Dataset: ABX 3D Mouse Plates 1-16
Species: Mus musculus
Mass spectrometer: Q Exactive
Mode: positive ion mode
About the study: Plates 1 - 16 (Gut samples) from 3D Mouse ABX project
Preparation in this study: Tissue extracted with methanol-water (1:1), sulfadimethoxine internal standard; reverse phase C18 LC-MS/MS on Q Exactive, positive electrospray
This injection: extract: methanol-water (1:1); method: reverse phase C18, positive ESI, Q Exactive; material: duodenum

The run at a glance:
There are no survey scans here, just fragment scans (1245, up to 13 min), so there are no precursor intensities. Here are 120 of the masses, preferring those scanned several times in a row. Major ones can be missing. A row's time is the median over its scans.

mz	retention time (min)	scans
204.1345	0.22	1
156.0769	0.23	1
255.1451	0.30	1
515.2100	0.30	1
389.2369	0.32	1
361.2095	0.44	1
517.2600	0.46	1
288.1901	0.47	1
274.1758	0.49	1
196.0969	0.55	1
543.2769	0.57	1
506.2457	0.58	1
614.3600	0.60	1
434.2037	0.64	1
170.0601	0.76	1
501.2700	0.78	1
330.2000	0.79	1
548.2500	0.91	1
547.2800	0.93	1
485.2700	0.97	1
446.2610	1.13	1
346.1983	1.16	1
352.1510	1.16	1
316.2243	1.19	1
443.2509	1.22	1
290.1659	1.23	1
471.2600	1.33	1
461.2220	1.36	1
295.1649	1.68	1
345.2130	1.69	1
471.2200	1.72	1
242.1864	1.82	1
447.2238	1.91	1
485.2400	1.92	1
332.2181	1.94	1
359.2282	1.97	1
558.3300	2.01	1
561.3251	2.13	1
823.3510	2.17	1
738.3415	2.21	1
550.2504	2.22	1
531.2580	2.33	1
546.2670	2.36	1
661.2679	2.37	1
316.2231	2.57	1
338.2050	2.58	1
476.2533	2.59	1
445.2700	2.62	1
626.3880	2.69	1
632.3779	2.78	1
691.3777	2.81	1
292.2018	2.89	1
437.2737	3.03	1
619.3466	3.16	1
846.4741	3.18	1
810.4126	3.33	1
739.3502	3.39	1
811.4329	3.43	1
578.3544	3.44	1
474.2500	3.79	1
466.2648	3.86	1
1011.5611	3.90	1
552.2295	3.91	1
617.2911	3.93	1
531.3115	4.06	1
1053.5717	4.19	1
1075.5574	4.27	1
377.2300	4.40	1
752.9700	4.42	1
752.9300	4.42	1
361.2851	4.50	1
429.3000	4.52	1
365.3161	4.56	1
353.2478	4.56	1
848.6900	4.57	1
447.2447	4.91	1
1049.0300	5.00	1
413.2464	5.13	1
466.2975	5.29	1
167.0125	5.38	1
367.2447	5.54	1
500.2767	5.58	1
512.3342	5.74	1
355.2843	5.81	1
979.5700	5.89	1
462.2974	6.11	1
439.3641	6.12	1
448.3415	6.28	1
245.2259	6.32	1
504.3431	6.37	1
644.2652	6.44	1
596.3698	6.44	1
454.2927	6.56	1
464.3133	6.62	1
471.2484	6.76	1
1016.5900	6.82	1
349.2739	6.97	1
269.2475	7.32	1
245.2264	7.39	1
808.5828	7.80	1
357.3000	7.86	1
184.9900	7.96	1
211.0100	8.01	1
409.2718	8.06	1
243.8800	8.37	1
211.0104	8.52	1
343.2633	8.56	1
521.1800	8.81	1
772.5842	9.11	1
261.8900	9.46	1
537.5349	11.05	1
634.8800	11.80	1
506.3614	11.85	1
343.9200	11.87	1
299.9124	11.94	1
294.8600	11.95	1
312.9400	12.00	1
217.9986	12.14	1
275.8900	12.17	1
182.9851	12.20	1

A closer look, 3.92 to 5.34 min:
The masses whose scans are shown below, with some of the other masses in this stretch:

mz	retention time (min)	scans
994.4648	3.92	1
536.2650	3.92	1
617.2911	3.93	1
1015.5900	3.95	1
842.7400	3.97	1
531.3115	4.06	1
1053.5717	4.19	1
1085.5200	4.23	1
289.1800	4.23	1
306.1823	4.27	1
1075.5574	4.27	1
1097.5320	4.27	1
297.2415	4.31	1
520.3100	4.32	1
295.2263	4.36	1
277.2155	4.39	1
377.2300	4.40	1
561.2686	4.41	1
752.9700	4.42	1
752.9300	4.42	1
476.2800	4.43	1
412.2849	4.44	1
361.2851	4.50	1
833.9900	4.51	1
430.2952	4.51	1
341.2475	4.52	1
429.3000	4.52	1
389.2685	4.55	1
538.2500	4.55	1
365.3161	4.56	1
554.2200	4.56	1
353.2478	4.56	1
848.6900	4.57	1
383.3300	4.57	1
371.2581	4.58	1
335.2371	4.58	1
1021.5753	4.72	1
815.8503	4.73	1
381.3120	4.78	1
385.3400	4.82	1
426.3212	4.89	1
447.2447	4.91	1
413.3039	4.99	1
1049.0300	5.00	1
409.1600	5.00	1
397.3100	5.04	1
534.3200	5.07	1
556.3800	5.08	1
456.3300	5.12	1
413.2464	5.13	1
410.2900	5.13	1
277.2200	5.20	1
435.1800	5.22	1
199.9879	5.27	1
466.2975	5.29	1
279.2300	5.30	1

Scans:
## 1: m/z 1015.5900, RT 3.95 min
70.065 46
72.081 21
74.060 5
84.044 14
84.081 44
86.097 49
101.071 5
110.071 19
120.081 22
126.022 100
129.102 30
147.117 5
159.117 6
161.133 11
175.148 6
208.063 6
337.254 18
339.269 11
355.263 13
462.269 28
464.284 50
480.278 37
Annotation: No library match. No formula scored well. Fragments with one fitting formula: 161.133 C12H17+, 159.117 C12H15+, 120.081 C8H10N+, 110.071 C5H8N3+, 86.097 C5H12N+, 84.081 C5H10N+, 84.044 C4H6NO+, 74.060 C3H8NO+, 72.081 C4H10N+, 70.065 C4H8N+.

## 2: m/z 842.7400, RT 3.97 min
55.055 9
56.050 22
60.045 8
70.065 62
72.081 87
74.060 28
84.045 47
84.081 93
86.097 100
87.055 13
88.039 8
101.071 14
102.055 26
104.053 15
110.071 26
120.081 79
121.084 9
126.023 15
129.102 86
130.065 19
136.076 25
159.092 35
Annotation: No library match. No formula scored well. Fragments with one fitting formula: 159.092 C10H11N2+, 136.076 C8H10NO+, 130.065 C9H8N+, 120.081 C8H10N+, 110.071 C5H8N3+, 102.055 C4H8NO2+, 101.071 C4H9N2O+, 88.039 C3H6NO2+, 87.055 C3H7N2O+, 86.097 C5H12N+, 84.081 C5H10N+, 84.045 C4H6NO+, 74.060 C3H8NO+, 72.081 C4H10N+, 70.065 C4H8N+, 60.045 C2H6NO+, 56.050 C3H6N+, 55.055 C4H7+.

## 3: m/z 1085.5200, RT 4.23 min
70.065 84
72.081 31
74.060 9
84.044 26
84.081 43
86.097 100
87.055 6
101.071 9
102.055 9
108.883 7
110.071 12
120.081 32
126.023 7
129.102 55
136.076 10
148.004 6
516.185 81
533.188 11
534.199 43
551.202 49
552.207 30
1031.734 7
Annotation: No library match. No formula scored well. Fragments with one fitting formula: 120.081 C8H10N+, 110.071 C5H8N3+, 102.055 C4H8NO2+, 101.071 C4H9N2O+, 87.055 C3H7N2O+, 86.097 C5H12N+, 84.081 C5H10N+, 84.044 C4H6NO+, 74.060 C3H8NO+, 72.081 C4H10N+, 70.065 C4H8N+.

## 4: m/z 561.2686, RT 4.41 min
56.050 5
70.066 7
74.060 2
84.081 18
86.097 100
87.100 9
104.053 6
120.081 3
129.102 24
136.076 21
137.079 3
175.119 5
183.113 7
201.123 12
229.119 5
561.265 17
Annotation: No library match. No formula scored well. Fragments with one fitting formula: 136.076 C8H10NO+, 86.097 C5H12N+, 84.081 C5H10N+, 70.066 C4H8N+.

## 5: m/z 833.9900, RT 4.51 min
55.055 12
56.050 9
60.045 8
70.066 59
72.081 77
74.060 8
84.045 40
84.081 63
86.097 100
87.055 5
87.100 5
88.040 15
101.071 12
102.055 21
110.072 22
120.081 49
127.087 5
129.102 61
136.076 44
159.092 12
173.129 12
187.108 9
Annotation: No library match. No formula scored well. Fragments with one fitting formula: 173.129 C8H17N2O2+, 159.092 C10H11N2+, 136.076 C8H10NO+, 120.081 C8H10N+, 110.072 C5H8N3+, 102.055 C4H8NO2+, 101.071 C4H9N2O+, 88.040 C3H6NO2+, 86.097 C5H12N+, 84.081 C5H10N+, 84.045 C4H6NO+, 74.060 C3H8NO+, 72.081 C4H10N+, 70.066 C4H8N+, 60.045 C2H6NO+, 56.050 C3H6N+, 55.055 C4H7+.

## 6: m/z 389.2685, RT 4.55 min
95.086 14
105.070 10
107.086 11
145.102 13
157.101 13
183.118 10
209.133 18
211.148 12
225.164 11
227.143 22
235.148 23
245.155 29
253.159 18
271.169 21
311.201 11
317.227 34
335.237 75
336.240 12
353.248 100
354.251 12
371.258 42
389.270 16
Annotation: Composition C24H37O4+; not identified further. Estimated probability 1.00.
Peak formulas, by exact mass:
95.086 C7H11+
105.070 C8H9+
107.086 C8H11+
145.102 C11H13+
157.101 C12H13+
183.118 C14H15+
209.133 C16H17+
211.148 C16H19+
225.164 C17H21+
227.143 C16H19O+
245.155 C16H21O2+
271.169 C18H23O2+
311.201 C21H27O2+
317.227 C24H29+
335.237 C24H31O+ (3 H2O lost)
353.248 C24H33O2+ (2 H2O lost)
371.258 C24H35O3+ (H2O lost)
389.270 C24H37O4+ precursor

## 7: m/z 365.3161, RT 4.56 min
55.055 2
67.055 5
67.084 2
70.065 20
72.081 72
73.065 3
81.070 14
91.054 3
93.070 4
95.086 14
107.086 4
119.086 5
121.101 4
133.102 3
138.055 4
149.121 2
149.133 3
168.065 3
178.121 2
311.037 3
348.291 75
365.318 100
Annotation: Composition C22H41N2O2+; not identified further. Estimated probability 0.99.
Peak formulas, by exact mass:
67.055 C5H7+
70.065 C4H8N+
72.081 C4H10N+
81.070 C6H9+
93.070 C7H9+
95.086 C7H11+
107.086 C8H11+
119.086 C9H11+
121.101 C9H13+
138.055 C7H8NO2+
149.133 C11H17+
348.291 C22H38NO2+ (NH3 lost)
365.318 C22H41N2O2+ precursor

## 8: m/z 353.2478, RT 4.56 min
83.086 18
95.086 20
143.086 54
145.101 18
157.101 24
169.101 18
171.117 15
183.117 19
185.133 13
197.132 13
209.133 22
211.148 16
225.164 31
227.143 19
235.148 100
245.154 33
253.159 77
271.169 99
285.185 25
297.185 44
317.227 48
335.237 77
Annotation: Composition C24H33O2+; not identified further. Estimated probability 0.99.
Peak formulas, by exact mass:
83.086 C6H11+
95.086 C7H11+
143.086 C11H11+
145.101 C11H13+
157.101 C12H13+
169.101 C13H13+
171.117 C13H15+
183.117 C14H15+
185.133 C14H17+
197.132 C15H17+
209.133 C16H17+
211.148 C16H19+
225.164 C17H21+
227.143 C16H19O+
235.148 C18H19+
245.154 C16H21O2+
253.159 C18H21O+
271.169 C18H23O2+ (C6H10 lost)
285.185 C19H25O2+ (C5H8 lost)
297.185 C20H25O2+ (C4H8 lost)
317.227 C24H29+ (2 H2O lost)
335.237 C24H31O+ (H2O lost)

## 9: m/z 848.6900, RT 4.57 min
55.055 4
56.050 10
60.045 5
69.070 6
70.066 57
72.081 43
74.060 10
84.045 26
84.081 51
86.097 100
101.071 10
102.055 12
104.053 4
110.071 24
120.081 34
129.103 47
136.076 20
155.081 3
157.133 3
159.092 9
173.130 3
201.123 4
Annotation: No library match. No formula scored well. Fragments with one fitting formula: 159.092 C10H11N2+, 136.076 C8H10NO+, 120.081 C8H10N+, 110.071 C5H8N3+, 102.055 C4H8NO2+, 101.071 C4H9N2O+, 86.097 C5H12N+, 84.081 C5H10N+, 84.045 C4H6NO+, 74.060 C3H8NO+, 72.081 C4H10N+, 70.066 C4H8N+, 69.070 C5H9+, 56.050 C3H6N+.

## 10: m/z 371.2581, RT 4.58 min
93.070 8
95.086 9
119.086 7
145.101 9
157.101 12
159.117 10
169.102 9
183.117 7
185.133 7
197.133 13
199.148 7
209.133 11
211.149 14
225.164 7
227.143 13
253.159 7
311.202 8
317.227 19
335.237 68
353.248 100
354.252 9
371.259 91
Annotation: Composition C24H35O3+; not identified further. Estimated probability 1.00.
Peak formulas, by exact mass:
93.070 C7H9+
95.086 C7H11+
119.086 C9H11+
145.101 C11H13+
157.101 C12H13+
159.117 C12H15+
169.102 C13H13+
183.117 C14H15+
185.133 C14H17+
197.133 C15H17+
199.148 C15H19+
209.133 C16H17+
211.149 C16H19+
225.164 C17H21+
227.143 C16H19O+
253.159 C18H21O+
311.202 C21H27O2+ (C3H8O lost)
317.227 C24H29+ (3 H2O lost)
335.237 C24H31O+ (2 H2O lost)
353.248 C24H33O2+ (H2O lost)
371.259 C24H35O3+ precursor

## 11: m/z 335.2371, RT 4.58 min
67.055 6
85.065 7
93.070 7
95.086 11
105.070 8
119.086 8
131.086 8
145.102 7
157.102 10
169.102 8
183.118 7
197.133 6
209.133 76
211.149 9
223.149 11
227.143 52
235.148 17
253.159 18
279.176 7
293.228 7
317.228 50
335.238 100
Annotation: Ion formula probably C24H31O+. May be an in-source fragment. Estimated probability 0.85.
Peak formulas, by exact mass:
67.055 C5H7+
85.065 C5H9O+
93.070 C7H9+
95.086 C7H11+
105.070 C8H9+
119.086 C9H11+
131.086 C10H11+
145.102 C11H13+
157.102 C12H13+
169.102 C13H13+
183.118 C14H15+
197.133 C15H17+
209.133 C16H17+
223.149 C17H19+
227.143 C16H19O+
235.148 C18H19+
253.159 C18H21O+ (C6H10 lost)
279.176 C20H23O+ (C4H8 lost)
293.228 C22H29+ (C2H2O lost)
317.228 C24H29+ (H2O lost)
335.238 C24H31O+ precursor

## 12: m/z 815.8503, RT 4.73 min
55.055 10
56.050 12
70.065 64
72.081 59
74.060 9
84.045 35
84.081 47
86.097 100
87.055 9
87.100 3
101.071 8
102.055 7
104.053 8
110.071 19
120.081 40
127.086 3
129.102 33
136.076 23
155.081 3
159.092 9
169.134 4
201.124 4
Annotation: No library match. No formula scored well. Fragments with one fitting formula: 159.092 C10H11N2+, 136.076 C8H10NO+, 120.081 C8H10N+, 110.071 C5H8N3+, 102.055 C4H8NO2+, 101.071 C4H9N2O+, 87.055 C3H7N2O+, 86.097 C5H12N+, 84.081 C5H10N+, 84.045 C4H6NO+, 74.060 C3H8NO+, 72.081 C4H10N+, 70.065 C4H8N+, 56.050 C3H6N+, 55.055 C4H7+.

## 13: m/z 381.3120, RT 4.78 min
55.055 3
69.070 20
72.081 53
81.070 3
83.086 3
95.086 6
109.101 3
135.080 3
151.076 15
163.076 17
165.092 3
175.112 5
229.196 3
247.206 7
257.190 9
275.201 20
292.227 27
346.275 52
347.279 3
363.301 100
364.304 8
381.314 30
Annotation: C22H41N2O3+; most likely C22H40N2O3 as [M+H]+. No structure assigned. Estimated probability 0.94.
Peak formulas, by exact mass:
69.070 C5H9+
72.081 C4H10N+
95.086 C7H11+
151.076 C9H11O2+
163.076 C10H11O2+
175.112 C12H15O+
247.206 C17H27O+
292.227 C18H30NO2+ (C4H11NO lost)
346.275 C22H36NO2+ (H2O + NH3 lost)
363.301 C22H39N2O2+ (H2O lost)
381.314 C22H41N2O3+ precursor

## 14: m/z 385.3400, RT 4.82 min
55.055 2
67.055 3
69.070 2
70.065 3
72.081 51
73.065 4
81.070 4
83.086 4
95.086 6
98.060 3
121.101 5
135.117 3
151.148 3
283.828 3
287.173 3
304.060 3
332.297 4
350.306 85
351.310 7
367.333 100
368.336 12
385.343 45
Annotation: C22H45N2O3+; most likely C22H44N2O3 as [M+H]+. No structure assigned. Estimated probability 0.98.
Peak formulas, by exact mass:
72.081 C4H10N+
73.065 C4H9O+
81.070 C6H9+
95.086 C7H11+
121.101 C9H13+
350.306 C22H40NO2+ (H2O + NH3 lost)
367.333 C22H43N2O2+ (H2O lost)
385.343 C22H45N2O3+ precursor

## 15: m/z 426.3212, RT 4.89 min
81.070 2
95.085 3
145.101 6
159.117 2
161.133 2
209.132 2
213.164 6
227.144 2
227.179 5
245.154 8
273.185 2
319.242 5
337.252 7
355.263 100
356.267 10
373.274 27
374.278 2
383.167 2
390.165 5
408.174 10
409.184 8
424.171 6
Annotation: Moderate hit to cholic acid, C1CC(C(C)CCC(=O)O)C2(C)C(O)CC3C(C(O)CC4CC(O)CCC43C)C12; C24H40O5 as [M+NH4]+. The formula is firmer than the structure.
Peak formulas, by exact mass:
81.070 C6H9+
95.085 C7H11+
145.101 C11H13+
159.117 C12H15+
161.133 C12H17+
213.164 C16H21+
227.144 C16H19O+
227.179 C17H23+
337.252 C24H33O+
355.263 C24H35O2+
373.274 C24H37O3+ (2 H2O + NH3 lost)

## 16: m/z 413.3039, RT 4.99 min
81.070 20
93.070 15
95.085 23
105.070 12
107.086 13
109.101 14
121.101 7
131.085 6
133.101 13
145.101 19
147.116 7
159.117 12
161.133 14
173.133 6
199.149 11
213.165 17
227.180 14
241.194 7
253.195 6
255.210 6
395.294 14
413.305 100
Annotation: Composition C27H41O3+; not identified further. Estimated probability 1.00.
Chance of each structure for C27H44O5 [M+H-2H2O]+:
CC(=CCCC(C)C1CCC2C3C(O)CC4CC(O)CCC4(C)C3CC(O)C12C)C(=O)O, p=0.12
other, p=0.88
Peak formulas, by exact mass:
81.070 C6H9+
93.070 C7H9+
95.085 C7H11+
105.070 C8H9+
107.086 C8H11+
109.101 C8H13+
121.101 C9H13+
131.085 C10H11+
133.101 C10H13+
145.101 C11H13+
147.116 C11H15+
159.117 C12H15+
161.133 C12H17+
173.133 C13H17+
199.149 C15H19+
213.165 C16H21+
227.180 C17H23+
253.195 C19H25+
255.210 C19H27+
395.294 C27H39O2+ (H2O lost)
413.305 C27H41O3+ precursor

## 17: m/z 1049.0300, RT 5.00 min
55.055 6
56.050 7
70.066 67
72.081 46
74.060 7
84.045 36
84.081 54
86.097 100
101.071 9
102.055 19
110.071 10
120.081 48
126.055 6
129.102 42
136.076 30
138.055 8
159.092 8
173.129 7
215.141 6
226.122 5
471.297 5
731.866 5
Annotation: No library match. No formula scored well. Fragments with one fitting formula: 173.129 C8H17N2O2+, 159.092 C10H11N2+, 138.055 C7H8NO2+, 126.055 C6H8NO2+, 120.081 C8H10N+, 110.071 C5H8N3+, 102.055 C4H8NO2+, 101.071 C4H9N2O+, 86.097 C5H12N+, 84.081 C5H10N+, 84.045 C4H6NO+, 74.060 C3H8NO+, 72.081 C4H10N+, 70.066 C4H8N+, 56.050 C3H6N+, 55.055 C4H7+.

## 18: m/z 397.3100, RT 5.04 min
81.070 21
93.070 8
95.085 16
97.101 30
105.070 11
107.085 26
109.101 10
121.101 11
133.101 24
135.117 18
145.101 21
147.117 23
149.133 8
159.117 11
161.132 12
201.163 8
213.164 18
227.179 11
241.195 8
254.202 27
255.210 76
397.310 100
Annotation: Composition C27H41O2+; not identified further. Estimated probability 1.00. Class: Steroids and steroid derivatives.
Peak formulas, by exact mass:
81.070 C6H9+
93.070 C7H9+
95.085 C7H11+
97.101 C7H13+
105.070 C8H9+
107.085 C8H11+
109.101 C8H13+
121.101 C9H13+
133.101 C10H13+
135.117 C10H15+
145.101 C11H13+
147.117 C11H15+
149.133 C11H17+
159.117 C12H15+
161.132 C12H17+
201.163 C15H21+
213.164 C16H21+
227.179 C17H23+
241.195 C18H25+
255.210 C19H27+
397.310 C27H41O2+ precursor

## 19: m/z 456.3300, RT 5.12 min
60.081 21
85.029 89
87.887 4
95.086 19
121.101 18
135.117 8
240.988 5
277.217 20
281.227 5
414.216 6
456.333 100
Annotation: Level 3: CAR 18:2;O2 | C25H45NO6 | [M+H]+. The places of the oxygens and of any double bond are not determined.
Peak formulas, by exact mass:
60.081 C3H10N+
85.029 C4H5O2+
95.086 C7H11+
121.101 C9H13+
135.117 C10H15+
277.217 C18H29O2+
456.333 C25H46NO6+ precursor

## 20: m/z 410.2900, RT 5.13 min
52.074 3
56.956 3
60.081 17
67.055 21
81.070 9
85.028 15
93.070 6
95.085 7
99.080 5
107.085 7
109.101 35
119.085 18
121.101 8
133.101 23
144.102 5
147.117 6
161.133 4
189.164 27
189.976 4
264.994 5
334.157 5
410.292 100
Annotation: [M+H]+ of CAR 16:3;O, C23H39NO5 (rule-based lipid annotation).
Peak formulas, by exact mass:
60.081 C3H10N+
67.055 C5H7+
81.070 C6H9+
85.028 C4H5O2+
93.070 C7H9+
95.085 C7H11+
99.080 C6H11O+
107.085 C8H11+
109.101 C8H13+
119.085 C9H11+
121.101 C9H13+
133.101 C10H13+
144.102 C7H14NO2+
147.117 C11H15+
161.133 C12H17+
189.164 C14H21+
410.292 C23H40NO5+ precursor

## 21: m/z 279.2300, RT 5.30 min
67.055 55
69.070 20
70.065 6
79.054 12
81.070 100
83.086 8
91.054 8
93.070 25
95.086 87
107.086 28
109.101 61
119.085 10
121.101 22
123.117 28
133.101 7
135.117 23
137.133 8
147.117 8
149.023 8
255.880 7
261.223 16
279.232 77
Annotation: Composition C18H31O2+; not identified further. Estimated probability 1.00.
Peak formulas, by exact mass:
67.055 C5H7+
69.070 C5H9+
79.054 C6H7+
81.070 C6H9+
83.086 C6H11+
91.054 C7H7+
93.070 C7H9+
95.086 C7H11+
107.086 C8H11+
109.101 C8H13+
119.085 C9H11+
121.101 C9H13+
123.117 C9H15+
133.101 C10H13+
135.117 C10H15+
137.133 C10H17+
147.117 C11H15+
279.232 C18H31O2+ precursor

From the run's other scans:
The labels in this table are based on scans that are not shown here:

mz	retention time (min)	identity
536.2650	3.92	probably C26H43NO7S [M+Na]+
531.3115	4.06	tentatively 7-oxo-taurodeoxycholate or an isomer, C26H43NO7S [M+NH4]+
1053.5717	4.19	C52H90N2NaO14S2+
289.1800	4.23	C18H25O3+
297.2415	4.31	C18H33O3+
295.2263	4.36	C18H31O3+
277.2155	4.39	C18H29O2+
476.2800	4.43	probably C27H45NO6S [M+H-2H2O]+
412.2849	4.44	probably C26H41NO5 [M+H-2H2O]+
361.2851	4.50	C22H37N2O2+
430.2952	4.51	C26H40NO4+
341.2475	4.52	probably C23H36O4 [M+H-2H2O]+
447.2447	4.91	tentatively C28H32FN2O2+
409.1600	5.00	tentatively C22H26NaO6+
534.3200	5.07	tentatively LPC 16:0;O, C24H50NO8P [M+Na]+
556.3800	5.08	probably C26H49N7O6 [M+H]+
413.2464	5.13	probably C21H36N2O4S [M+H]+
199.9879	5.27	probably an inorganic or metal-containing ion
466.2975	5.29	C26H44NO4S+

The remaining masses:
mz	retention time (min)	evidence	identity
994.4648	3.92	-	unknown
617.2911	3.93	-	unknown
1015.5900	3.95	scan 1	unknown
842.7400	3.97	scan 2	unknown
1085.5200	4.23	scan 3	unknown
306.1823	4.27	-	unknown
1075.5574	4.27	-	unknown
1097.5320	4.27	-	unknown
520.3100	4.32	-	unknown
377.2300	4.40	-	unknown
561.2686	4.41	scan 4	unknown
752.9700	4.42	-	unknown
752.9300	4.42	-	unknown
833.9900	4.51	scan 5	unknown
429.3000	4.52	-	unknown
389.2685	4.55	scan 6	C24H37O4+
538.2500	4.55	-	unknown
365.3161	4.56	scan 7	C22H41N2O2+
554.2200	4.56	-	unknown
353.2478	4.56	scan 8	C24H33O2+
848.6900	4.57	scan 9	unknown
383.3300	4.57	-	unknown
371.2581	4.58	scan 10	C24H35O3+
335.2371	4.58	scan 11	tentatively C24H31O+
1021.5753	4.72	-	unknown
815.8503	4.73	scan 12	unknown
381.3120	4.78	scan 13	probably C22H40N2O3 [M+H]+
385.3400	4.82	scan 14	probably C22H44N2O3 [M+H]+
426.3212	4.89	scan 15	tentatively cholic acid or an isomer, C24H40O5 [M+NH4]+
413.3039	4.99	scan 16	C27H41O3+
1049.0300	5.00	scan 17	unknown
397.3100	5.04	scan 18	C27H41O2+
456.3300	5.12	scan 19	CAR 18:2;O2, C25H45NO6 [M+H]+
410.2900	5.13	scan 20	CAR 16:3;O, C23H39NO5 [M+H]+
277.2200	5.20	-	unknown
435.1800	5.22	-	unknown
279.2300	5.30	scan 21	C18H31O2+